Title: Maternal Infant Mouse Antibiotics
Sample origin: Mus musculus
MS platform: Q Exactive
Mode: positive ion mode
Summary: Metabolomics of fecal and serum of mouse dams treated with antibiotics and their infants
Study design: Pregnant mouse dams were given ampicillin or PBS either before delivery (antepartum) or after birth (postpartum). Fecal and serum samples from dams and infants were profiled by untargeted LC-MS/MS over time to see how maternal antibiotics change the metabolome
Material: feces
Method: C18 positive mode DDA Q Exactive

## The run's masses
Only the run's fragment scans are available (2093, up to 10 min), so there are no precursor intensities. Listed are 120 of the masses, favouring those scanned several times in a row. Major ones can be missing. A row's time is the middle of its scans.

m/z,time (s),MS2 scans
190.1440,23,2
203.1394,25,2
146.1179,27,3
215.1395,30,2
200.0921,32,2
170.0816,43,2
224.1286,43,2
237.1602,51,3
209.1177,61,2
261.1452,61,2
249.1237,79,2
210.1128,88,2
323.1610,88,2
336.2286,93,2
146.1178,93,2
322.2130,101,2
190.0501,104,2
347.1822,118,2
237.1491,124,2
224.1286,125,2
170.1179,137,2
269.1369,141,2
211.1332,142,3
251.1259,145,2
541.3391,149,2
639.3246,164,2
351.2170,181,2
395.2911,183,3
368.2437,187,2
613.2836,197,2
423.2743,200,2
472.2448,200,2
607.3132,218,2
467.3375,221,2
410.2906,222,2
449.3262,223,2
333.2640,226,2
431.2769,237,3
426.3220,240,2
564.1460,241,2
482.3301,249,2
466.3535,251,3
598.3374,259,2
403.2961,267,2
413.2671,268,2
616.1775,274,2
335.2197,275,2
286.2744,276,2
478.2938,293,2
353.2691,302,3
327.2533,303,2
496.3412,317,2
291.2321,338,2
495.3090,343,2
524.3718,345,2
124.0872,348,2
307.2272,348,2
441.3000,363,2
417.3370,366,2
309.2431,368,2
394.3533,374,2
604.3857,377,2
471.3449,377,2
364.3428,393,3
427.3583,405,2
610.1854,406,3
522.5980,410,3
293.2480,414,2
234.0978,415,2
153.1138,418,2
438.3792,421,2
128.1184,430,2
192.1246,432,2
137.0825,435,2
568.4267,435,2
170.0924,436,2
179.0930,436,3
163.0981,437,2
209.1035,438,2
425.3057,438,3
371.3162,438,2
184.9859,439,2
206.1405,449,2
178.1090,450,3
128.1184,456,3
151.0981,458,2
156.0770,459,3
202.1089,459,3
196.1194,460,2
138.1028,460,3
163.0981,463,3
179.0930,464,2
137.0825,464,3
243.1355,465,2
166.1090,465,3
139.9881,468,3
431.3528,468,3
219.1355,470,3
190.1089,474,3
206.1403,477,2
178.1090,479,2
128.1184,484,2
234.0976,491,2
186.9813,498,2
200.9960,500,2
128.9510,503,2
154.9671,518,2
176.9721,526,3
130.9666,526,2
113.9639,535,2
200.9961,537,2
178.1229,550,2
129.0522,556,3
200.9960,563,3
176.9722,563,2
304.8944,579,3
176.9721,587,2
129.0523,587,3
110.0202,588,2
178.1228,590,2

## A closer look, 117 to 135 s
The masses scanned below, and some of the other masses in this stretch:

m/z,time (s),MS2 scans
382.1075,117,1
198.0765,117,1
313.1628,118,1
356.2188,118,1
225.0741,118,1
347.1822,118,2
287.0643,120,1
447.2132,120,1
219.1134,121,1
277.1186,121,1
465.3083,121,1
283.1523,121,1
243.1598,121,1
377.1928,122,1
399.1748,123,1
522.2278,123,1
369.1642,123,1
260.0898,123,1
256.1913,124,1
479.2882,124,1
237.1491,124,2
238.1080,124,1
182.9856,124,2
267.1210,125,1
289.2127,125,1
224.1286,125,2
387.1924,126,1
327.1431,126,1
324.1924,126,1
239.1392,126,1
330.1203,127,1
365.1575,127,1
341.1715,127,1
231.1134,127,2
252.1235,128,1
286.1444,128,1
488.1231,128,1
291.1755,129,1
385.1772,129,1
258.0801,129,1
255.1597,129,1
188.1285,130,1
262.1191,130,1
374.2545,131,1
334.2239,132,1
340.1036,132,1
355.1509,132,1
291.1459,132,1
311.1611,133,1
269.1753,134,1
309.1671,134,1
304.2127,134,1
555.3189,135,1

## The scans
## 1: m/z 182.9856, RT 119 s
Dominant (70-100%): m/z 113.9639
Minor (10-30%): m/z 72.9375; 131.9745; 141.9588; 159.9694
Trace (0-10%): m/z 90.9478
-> Likely inorganic or metal-containing ion. Confidence 0.80.

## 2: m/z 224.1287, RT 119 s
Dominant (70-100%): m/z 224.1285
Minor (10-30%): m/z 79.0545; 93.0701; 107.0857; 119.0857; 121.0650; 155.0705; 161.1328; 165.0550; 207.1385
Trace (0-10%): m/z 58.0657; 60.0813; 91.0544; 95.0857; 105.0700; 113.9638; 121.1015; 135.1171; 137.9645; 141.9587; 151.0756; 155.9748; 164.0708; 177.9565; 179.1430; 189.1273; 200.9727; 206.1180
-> Best ion formula, uncertain: C12H18NO3+. Confidence 0.83.
Peaks:
58.0657: C3H8N+
60.0813: C3H10N+
79.0545: C6H7+
91.0544: C7H7+
93.0701: C7H9+
95.0857: C7H11+
105.0700: C8H9+
107.0857: C8H11+
119.0857: C9H11+
121.0650: C8H9O+
135.1171: C10H15+
151.0756: C9H11O2+
155.0705: C8H11O3+
164.0708: C9H10NO2+
165.0550: C9H9O3+
206.1180: C12H16NO2+
224.1285: C12H18NO3+ precursor

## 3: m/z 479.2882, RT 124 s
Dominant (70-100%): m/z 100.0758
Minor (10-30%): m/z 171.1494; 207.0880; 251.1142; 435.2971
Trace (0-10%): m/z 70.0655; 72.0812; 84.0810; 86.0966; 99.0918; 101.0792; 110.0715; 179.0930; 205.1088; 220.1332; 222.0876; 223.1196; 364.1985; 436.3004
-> Low-mass fragments fit 171.1494 C9H19N2O+, 100.0758 C5H10NO+, 86.0966 C5H12N+, 72.0812 C4H10N+, 70.0655 C4H8N+. No formula scored well. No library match.

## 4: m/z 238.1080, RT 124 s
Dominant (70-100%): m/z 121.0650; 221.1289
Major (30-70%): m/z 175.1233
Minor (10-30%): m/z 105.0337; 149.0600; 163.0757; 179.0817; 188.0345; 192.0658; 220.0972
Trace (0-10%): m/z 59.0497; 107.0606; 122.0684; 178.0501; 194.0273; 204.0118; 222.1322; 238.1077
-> Ion formula C12H16NO4+; adduct and structure open. Confidence 1.00. Class: Phenols.
Peaks:
59.0497: C3H7O+
105.0337: C7H5O+
121.0650: C8H9O+
149.0600: C9H9O2+
163.0757: C10H11O2+
178.0501: C9H8NO3+
192.0658: C10H10NO3+
220.0972: C12H14NO3+
238.1077: C12H16NO4+ precursor

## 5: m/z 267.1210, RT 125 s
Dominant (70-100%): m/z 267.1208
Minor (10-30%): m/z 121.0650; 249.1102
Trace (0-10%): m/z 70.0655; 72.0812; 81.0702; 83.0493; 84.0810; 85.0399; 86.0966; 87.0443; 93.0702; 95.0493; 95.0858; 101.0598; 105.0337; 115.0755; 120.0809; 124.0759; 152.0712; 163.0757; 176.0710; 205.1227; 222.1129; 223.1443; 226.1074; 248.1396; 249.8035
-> Neutral losses: H2O to 249.1102. Low-mass fragments fit 124.0759 C7H10NO+, 121.0650 C8H9O+, 120.0809 C8H10N+, 115.0755 C6H11O2+, 101.0598 C5H9O2+, 95.0858 C7H11+, 95.0493 C6H7O+, 93.0702 C7H9+, 87.0443 C4H7O2+, 86.0966 C5H12N+, 85.0399 C3H5N2O+, 84.0810 C5H10N+, 83.0493 C5H7O+, 81.0702 C6H9+, 72.0812 C4H10N+, 70.0655 C4H8N+. Possible markers: 70.0655 (proline immonium). No formula scored well. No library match.

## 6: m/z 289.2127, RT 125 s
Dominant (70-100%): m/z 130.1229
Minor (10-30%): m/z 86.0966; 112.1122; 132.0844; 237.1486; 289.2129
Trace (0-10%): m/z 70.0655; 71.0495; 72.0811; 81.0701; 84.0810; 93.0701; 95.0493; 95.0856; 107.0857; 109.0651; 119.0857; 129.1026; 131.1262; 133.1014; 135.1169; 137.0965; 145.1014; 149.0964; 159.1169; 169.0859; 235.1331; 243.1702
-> Best ion formula, uncertain: C14H29N2O4+. This ion alone may not settle the call. Confidence 0.90.
Peaks:
70.0655: C4H8N+
71.0495: C4H7O+
72.0811: C4H10N+
81.0701: C6H9+
84.0810: C5H10N+
86.0966: C5H12N+
93.0701: C7H9+
95.0493: C6H7O+
95.0856: C7H11+
107.0857: C8H11+
109.0651: C7H9O+
112.1122: C7H14N+
119.0857: C9H11+
129.1026: C6H13N2O+
130.1229: C7H16NO+
133.1014: C10H13+
135.1169: C10H15+
137.0965: C9H13O+
145.1014: C11H13+
149.0964: C10H13O+
159.1169: C12H15+
243.1702: C12H23N2O3+
289.2129: C14H29N2O4+ precursor

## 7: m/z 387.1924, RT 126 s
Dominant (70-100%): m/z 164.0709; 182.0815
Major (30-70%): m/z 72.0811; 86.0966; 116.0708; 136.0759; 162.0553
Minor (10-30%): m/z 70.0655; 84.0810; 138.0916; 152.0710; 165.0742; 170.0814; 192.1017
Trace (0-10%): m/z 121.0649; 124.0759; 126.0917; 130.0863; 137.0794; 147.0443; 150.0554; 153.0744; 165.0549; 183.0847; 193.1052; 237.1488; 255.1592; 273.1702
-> Best ion formula, uncertain: C21H27N2O5+. This scan alone may not settle the call. Confidence 0.84.
Peaks:
70.0655: C4H8N+
72.0811: C4H10N+
84.0810: C5H10N+
86.0966: C5H12N+
116.0708: C5H10NO2+
121.0649: C8H9O+
124.0759: C7H10NO+
126.0917: C7H12NO+
130.0863: C6H12NO2+
136.0759: C8H10NO+
138.0916: C8H12NO+
147.0443: C9H7O2+
150.0554: C8H8NO2+
152.0710: C8H10NO2+
162.0553: C9H8NO2+
164.0709: C9H10NO2+
165.0549: C9H9O3+
170.0814: C8H12NO3+
182.0815: C9H12NO3+
192.1017: C11H14NO2+
237.1488: C14H21O3+
255.1592: C14H23O4+
Structure candidates for C21H26N2O5 [M+H]+, most likely first:
Olodaterol, COc1ccc(CC(C)(C)NCC(O)c2cc(O)cc3c2OCC(=O)N3)cc1: 0.14
something else: 0.86

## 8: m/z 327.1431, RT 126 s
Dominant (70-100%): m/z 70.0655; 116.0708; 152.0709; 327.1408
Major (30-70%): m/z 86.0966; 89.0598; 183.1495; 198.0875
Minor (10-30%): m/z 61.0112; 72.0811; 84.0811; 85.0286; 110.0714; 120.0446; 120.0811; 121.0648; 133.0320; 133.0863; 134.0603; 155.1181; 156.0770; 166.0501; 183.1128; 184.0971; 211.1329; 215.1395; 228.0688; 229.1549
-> Low-mass fragments fit 156.0770 C6H10N3O2+, 155.1181 C8H15N2O+, 152.0709 C8H10NO2+, 133.0863 C6H13O3+, 121.0648 C8H9O+, 120.0811 C8H10N+, 116.0708 C5H10NO2+, 110.0714 C5H8N3+, 89.0598 C4H9O2+, 86.0966 C5H12N+, 85.0286 C4H5O2+, 84.0811 C5H10N+, 72.0811 C4H10N+, 70.0655 C4H8N+. Possible markers: 120.0811 (phenylalanine immonium), 110.0714 (histidine immonium), 89.0598 (polyethylene glycol unit). Formula candidates: C10H24N4O6P+, score 0.11; C15H20N4NaO3+, score 0.11. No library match.

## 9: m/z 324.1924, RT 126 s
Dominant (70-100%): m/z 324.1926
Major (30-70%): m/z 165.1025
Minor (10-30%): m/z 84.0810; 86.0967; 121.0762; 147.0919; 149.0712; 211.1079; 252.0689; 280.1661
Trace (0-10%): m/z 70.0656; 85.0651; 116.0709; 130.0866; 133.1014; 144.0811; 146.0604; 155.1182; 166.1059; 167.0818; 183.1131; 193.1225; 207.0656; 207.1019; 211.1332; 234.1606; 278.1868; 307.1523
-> Best ion formula, uncertain: C16H26N3O4+. This scan alone may not settle the call. Confidence 0.67.
Peaks:
70.0656: C4H8N+
84.0810: C5H10N+
85.0651: C5H9O+
86.0967: C5H12N+
116.0709: C5H10NO2+
121.0762: C7H9N2+
130.0866: C6H12NO2+
133.1014: C10H13+
144.0811: C10H10N+
146.0604: C9H8NO+
147.0919: C9H11N2+
149.0712: C8H9N2O+
155.1182: C8H15N2O+
165.1025: C9H13N2O+
167.0818: C8H11N2O2+
183.1131: C9H15N2O2+
193.1225: C12H17O2+
207.0656: C11H11O4+
207.1019: C12H15O3+
211.1079: C10H15N2O3+
211.1332: C12H19O3+
234.1606: C13H20N3O+
278.1868: C15H24N3O2+
280.1661: C14H22N3O3+
324.1926: C16H26N3O4+ precursor

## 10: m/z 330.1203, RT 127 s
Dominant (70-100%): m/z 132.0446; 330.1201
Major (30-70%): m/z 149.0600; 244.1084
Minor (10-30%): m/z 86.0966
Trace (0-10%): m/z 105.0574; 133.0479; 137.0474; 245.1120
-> Best ion formula, uncertain: C15H16N5O4+. Confidence 0.70.
Peaks:
132.0446: C8H6NO+
149.0600: C9H9O2+
244.1084: C13H14N3O2+
330.1201: C15H16N5O4+ precursor

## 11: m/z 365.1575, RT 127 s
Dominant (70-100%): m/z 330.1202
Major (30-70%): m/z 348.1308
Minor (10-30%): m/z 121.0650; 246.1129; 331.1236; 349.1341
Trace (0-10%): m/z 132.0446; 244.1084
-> Best ion formula, uncertain: C15H21N6O5+. Confidence 0.71.
Peaks:
121.0650: C8H9O+
132.0446: C8H6NO+
244.1084: C13H14N3O2+
330.1202: C15H16N5O4+
348.1308: C15H18N5O5+

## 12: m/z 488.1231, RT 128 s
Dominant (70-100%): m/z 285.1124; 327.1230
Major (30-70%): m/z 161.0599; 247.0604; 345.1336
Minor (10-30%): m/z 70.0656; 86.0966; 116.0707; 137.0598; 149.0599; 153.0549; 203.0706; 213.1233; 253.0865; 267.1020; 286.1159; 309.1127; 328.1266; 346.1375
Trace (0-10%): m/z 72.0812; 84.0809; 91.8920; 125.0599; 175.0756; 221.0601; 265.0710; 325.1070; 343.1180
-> Low-mass fragments fit 153.0549 C8H9O3+, 125.0599 C7H9O2+, 116.0707 C5H10NO2+, 86.0966 C5H12N+, 84.0809 C5H10N+, 72.0812 C4H10N+, 70.0656 C4H8N+. Possible markers: 86.0966 (leucine or isoleucine immonium), 70.0656 (proline immonium). No formula scored well. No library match.

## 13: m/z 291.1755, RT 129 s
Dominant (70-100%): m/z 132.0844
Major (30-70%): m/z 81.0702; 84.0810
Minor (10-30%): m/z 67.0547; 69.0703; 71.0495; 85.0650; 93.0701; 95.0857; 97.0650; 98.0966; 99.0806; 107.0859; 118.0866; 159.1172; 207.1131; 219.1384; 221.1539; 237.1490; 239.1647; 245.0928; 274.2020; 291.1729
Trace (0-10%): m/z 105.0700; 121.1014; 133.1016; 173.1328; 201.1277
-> Low-mass fragments fit 173.1328 C13H17+, 159.1172 C12H15+, 133.1016 C10H13+, 118.0866 C5H12NO2+, 107.0859 C8H11+, 105.0700 C8H9+, 99.0806 C6H11O+, 98.0966 C6H12N+, 97.0650 C6H9O+, 95.0857 C7H11+, 93.0701 C7H9+, 85.0650 C5H9O+, 84.0810 C5H10N+, 81.0702 C6H9+, 71.0495 C4H7O+, 69.0703 C5H9+, 67.0547 C5H7+. Possible markers: 84.0810 (lysine or pipecolate immonium). No formula scored well. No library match.

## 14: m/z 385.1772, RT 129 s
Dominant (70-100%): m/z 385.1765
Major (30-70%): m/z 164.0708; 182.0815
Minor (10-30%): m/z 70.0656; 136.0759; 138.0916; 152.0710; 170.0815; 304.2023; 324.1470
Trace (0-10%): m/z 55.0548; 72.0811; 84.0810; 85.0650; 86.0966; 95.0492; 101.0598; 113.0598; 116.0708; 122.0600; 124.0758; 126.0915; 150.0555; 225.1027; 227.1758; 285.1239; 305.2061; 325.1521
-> Low-mass fragments fit 170.0815 C8H12NO3+, 152.0710 C8H10NO2+, 138.0916 C8H12NO+, 136.0759 C8H10NO+, 126.0915 C7H12NO+, 124.0758 C7H10NO+, 122.0600 C7H8NO+, 116.0708 C5H10NO2+, 113.0598 C6H9O2+, 101.0598 C5H9O2+, 95.0492 C6H7O+, 86.0966 C5H12N+, 85.0650 C5H9O+, 84.0810 C5H10N+, 72.0811 C4H10N+, 70.0656 C4H8N+. Possible markers: 136.0759 (tyrosine immonium), 86.0966 (leucine or isoleucine immonium), 70.0656 (proline immonium). Formula candidates: C21H25N2O5+, score 0.18. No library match.

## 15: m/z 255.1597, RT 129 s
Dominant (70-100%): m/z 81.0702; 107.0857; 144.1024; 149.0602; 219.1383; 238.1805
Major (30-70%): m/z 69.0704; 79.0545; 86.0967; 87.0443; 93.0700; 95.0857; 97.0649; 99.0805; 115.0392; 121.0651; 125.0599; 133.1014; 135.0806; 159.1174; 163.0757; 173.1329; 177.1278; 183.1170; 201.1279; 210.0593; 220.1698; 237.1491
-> Neutral losses: H2O to 237.1491, 2 H2O to 219.1383, 3 H2O to 201.1279. Low-mass fragments fit 135.0806 C9H11O+, 133.1014 C10H13+, 125.0599 C7H9O2+, 121.0651 C8H9O+, 115.0392 C5H7O3+, 107.0857 C8H11+, 99.0805 C6H11O+, 97.0649 C6H9O+, 95.0857 C7H11+, 93.0700 C7H9+, 87.0443 C4H7O2+, 86.0967 C5H12N+, 81.0702 C6H9+, 79.0545 C6H7+, 69.0704 C5H9+. Possible markers: 86.0967 (leucine or isoleucine immonium). No formula scored well. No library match.

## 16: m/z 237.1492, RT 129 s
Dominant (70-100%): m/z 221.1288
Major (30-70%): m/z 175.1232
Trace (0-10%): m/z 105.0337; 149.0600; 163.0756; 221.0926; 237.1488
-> C14H21O3+; most likely C14H20O3 as [M+H]+. No structure assigned. Some main peaks are unassigned, so the spectrum may be mixed.

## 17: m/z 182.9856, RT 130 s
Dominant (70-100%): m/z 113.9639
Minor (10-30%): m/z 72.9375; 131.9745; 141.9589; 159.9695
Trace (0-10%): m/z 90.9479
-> Likely inorganic or metal-containing ion. Confidence 0.80.

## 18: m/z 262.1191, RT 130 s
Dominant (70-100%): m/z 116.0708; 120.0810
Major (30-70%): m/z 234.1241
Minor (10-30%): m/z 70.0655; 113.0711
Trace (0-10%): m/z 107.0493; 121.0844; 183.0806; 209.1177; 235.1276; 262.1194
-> Best ion formula, uncertain: C13H16N3O3+. Confidence 0.66.
Peaks:
70.0655: C4H8N+
107.0493: C7H7O+
113.0711: C5H9N2O+
116.0708: C5H10NO2+
120.0810: C8H10N+
234.1241: C12H16N3O2+
262.1194: C13H16N3O3+ precursor

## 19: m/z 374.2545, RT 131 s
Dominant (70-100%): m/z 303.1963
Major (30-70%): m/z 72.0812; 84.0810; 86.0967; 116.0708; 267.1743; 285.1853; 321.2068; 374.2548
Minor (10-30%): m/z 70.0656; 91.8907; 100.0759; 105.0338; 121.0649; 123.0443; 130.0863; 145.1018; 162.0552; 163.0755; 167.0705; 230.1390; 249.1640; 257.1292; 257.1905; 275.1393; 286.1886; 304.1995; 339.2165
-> Neutral losses: H2O + NH3 to 339.2165. Formula candidates: C19H36NO6+, score 0.58. If C19H36NO6+: peaks explained: 339.2165 C19H31O5+, 321.2068 C19H29O4+, 303.1963 C19H27O3+, 285.1853 C19H25O2+, 257.1905 C18H25O+, 230.1390 C11H20NO4+, 167.0705 C9H11O3+, 163.0755 C10H11O2+, 162.0552 C9H8NO2+, 145.1018 C11H13+, 130.0863 C6H12NO2+, 123.0443 C7H7O2+, 121.0649 C8H9O+, 116.0708 C5H10NO2+, 105.0338 C7H5O+, 100.0759 C5H10NO+, 86.0967 C5H12N+, 84.0810 C5H10N+, 72.0812 C4H10N+, 70.0656 C4H8N+. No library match.

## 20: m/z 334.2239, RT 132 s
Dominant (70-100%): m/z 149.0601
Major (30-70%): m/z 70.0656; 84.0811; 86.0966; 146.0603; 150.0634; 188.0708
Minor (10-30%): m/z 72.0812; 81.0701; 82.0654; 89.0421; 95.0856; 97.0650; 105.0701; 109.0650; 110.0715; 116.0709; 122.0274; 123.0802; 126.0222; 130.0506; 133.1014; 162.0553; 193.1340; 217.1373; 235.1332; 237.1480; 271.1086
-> Low-mass fragments fit 133.1014 C10H13+, 116.0709 C5H10NO2+, 110.0715 C5H8N3+, 109.0650 C7H9O+, 105.0701 C8H9+, 97.0650 C6H9O+, 95.0856 C7H11+, 86.0966 C5H12N+, 84.0811 C5H10N+, 82.0654 C5H8N+, 81.0701 C6H9+, 72.0812 C4H10N+, 70.0656 C4H8N+. Possible markers: 86.0966 (leucine or isoleucine immonium), 84.0811 (lysine or pipecolate immonium), 70.0656 (proline immonium). No formula scored well. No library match.

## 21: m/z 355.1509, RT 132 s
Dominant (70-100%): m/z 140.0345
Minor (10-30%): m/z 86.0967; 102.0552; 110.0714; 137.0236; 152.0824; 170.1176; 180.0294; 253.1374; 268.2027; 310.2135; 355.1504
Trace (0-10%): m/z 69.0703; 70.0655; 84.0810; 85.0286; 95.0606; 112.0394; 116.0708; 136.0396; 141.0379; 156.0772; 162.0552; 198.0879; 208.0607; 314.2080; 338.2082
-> C16H23N2O7+; most likely C16H19NO7 as [M+NH4]+. No structure assigned. This scan alone may not settle the call. Confidence 0.76.
Peaks:
69.0703: C5H9+
70.0655: C4H8N+
84.0810: C5H10N+
85.0286: C4H5O2+
86.0967: C5H12N+
95.0606: C5H7N2+
102.0552: C4H8NO2+
112.0394: C5H6NO2+
116.0708: C5H10NO2+
136.0396: C7H6NO2+
137.0236: C7H5O3+
140.0345: C6H6NO3+
162.0552: C9H8NO2+
170.1176: C9H16NO2+
180.0294: C8H6NO4+
208.0607: C10H10NO4+
355.1504: C16H23N2O7+ precursor
Structure candidates for C16H19NO7 [M+NH4]+, most likely first:
1-DL-(Indole-3-acetyl)-myo-inositol, O=C(Cc1c[nH]c2ccccc12)OC1C(O)C(O)C(O)C(O)C1O: 0.25
something else: 0.75

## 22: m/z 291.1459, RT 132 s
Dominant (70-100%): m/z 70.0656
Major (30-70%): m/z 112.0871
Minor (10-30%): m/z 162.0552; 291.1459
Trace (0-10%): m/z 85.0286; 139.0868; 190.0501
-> Formula candidates: C14H19N4O3+, score 0.50. If right, neutral C14H18N4O3, [M+H]+. If C14H19N4O3+: fragments: 190.0501 C10H8NO3+, 162.0552 C9H8NO2+, 139.0868 C7H11N2O+, 112.0871 C5H10N3+, 85.0286 C4H5O2+, 70.0656 C4H8N+. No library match.

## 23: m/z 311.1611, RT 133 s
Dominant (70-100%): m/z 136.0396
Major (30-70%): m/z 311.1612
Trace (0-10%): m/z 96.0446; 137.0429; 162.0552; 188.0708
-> Formula candidates: C15H23N2O5+, score 0.75. If right, neutral C15H22N2O5, [M+H]+. If C15H23N2O5+: fragments: 162.0552 C9H8NO2+, 136.0396 C7H6NO2+, 96.0446 C5H6NO+. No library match.

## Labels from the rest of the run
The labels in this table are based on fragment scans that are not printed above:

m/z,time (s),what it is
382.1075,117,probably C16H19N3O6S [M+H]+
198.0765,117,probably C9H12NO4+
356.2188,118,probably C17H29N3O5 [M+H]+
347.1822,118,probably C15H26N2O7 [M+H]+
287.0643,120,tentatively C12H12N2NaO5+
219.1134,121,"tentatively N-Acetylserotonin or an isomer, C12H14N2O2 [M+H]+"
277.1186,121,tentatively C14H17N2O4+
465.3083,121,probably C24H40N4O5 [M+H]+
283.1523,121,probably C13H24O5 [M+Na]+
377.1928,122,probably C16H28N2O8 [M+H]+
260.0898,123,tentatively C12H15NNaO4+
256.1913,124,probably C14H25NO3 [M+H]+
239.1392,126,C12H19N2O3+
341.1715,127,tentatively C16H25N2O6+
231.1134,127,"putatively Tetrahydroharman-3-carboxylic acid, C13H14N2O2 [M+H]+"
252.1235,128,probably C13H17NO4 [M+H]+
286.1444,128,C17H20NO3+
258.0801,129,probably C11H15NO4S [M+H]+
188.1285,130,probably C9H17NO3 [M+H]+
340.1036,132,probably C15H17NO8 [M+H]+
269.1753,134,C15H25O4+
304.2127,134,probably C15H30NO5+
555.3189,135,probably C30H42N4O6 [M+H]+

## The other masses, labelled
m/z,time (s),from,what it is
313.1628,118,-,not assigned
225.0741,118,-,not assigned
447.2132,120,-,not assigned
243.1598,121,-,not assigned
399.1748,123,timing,probably [M+Na]+ of the molecule that gives 377.1928 (C16H28N2O8)
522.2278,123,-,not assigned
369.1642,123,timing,probably [M+Na]+ of the molecule that gives 347.1822 (C15H26N2O7)
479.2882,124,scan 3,not assigned
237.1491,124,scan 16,probably C14H20O3 [M+H]+ (the spectrum may be mixed)
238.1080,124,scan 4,C12H16NO4+
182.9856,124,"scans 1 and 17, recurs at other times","probably an inorganic or metal-containing ion (perhaps background, or a peak's tail)"
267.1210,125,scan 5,not assigned
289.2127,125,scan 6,tentatively C14H29N2O4+
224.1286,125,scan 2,tentatively C12H18NO3+
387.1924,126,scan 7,tentatively C21H27N2O5+
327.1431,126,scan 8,not assigned
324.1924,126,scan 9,tentatively C16H26N3O4+
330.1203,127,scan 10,tentatively C15H16N5O4+
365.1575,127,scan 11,tentatively C15H21N6O5+
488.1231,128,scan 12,not assigned
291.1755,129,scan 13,not assigned
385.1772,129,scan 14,not assigned
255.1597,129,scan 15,not assigned
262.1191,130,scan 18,tentatively C13H16N3O3+
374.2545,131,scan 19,not assigned
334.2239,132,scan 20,not assigned
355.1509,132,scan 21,probably C16H19NO7 [M+NH4]+
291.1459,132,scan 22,not assigned
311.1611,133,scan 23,not assigned
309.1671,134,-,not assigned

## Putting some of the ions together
- At 118 s, 2 masses probably come from one molecule, C15H26N2O7: 347.1822 [M+H]+ and 369.1642 [M+Na]+.
- At 122 s, 2 masses probably come from one molecule, C16H28N2O8: 377.1928 [M+H]+ and 399.1748 [M+Na]+.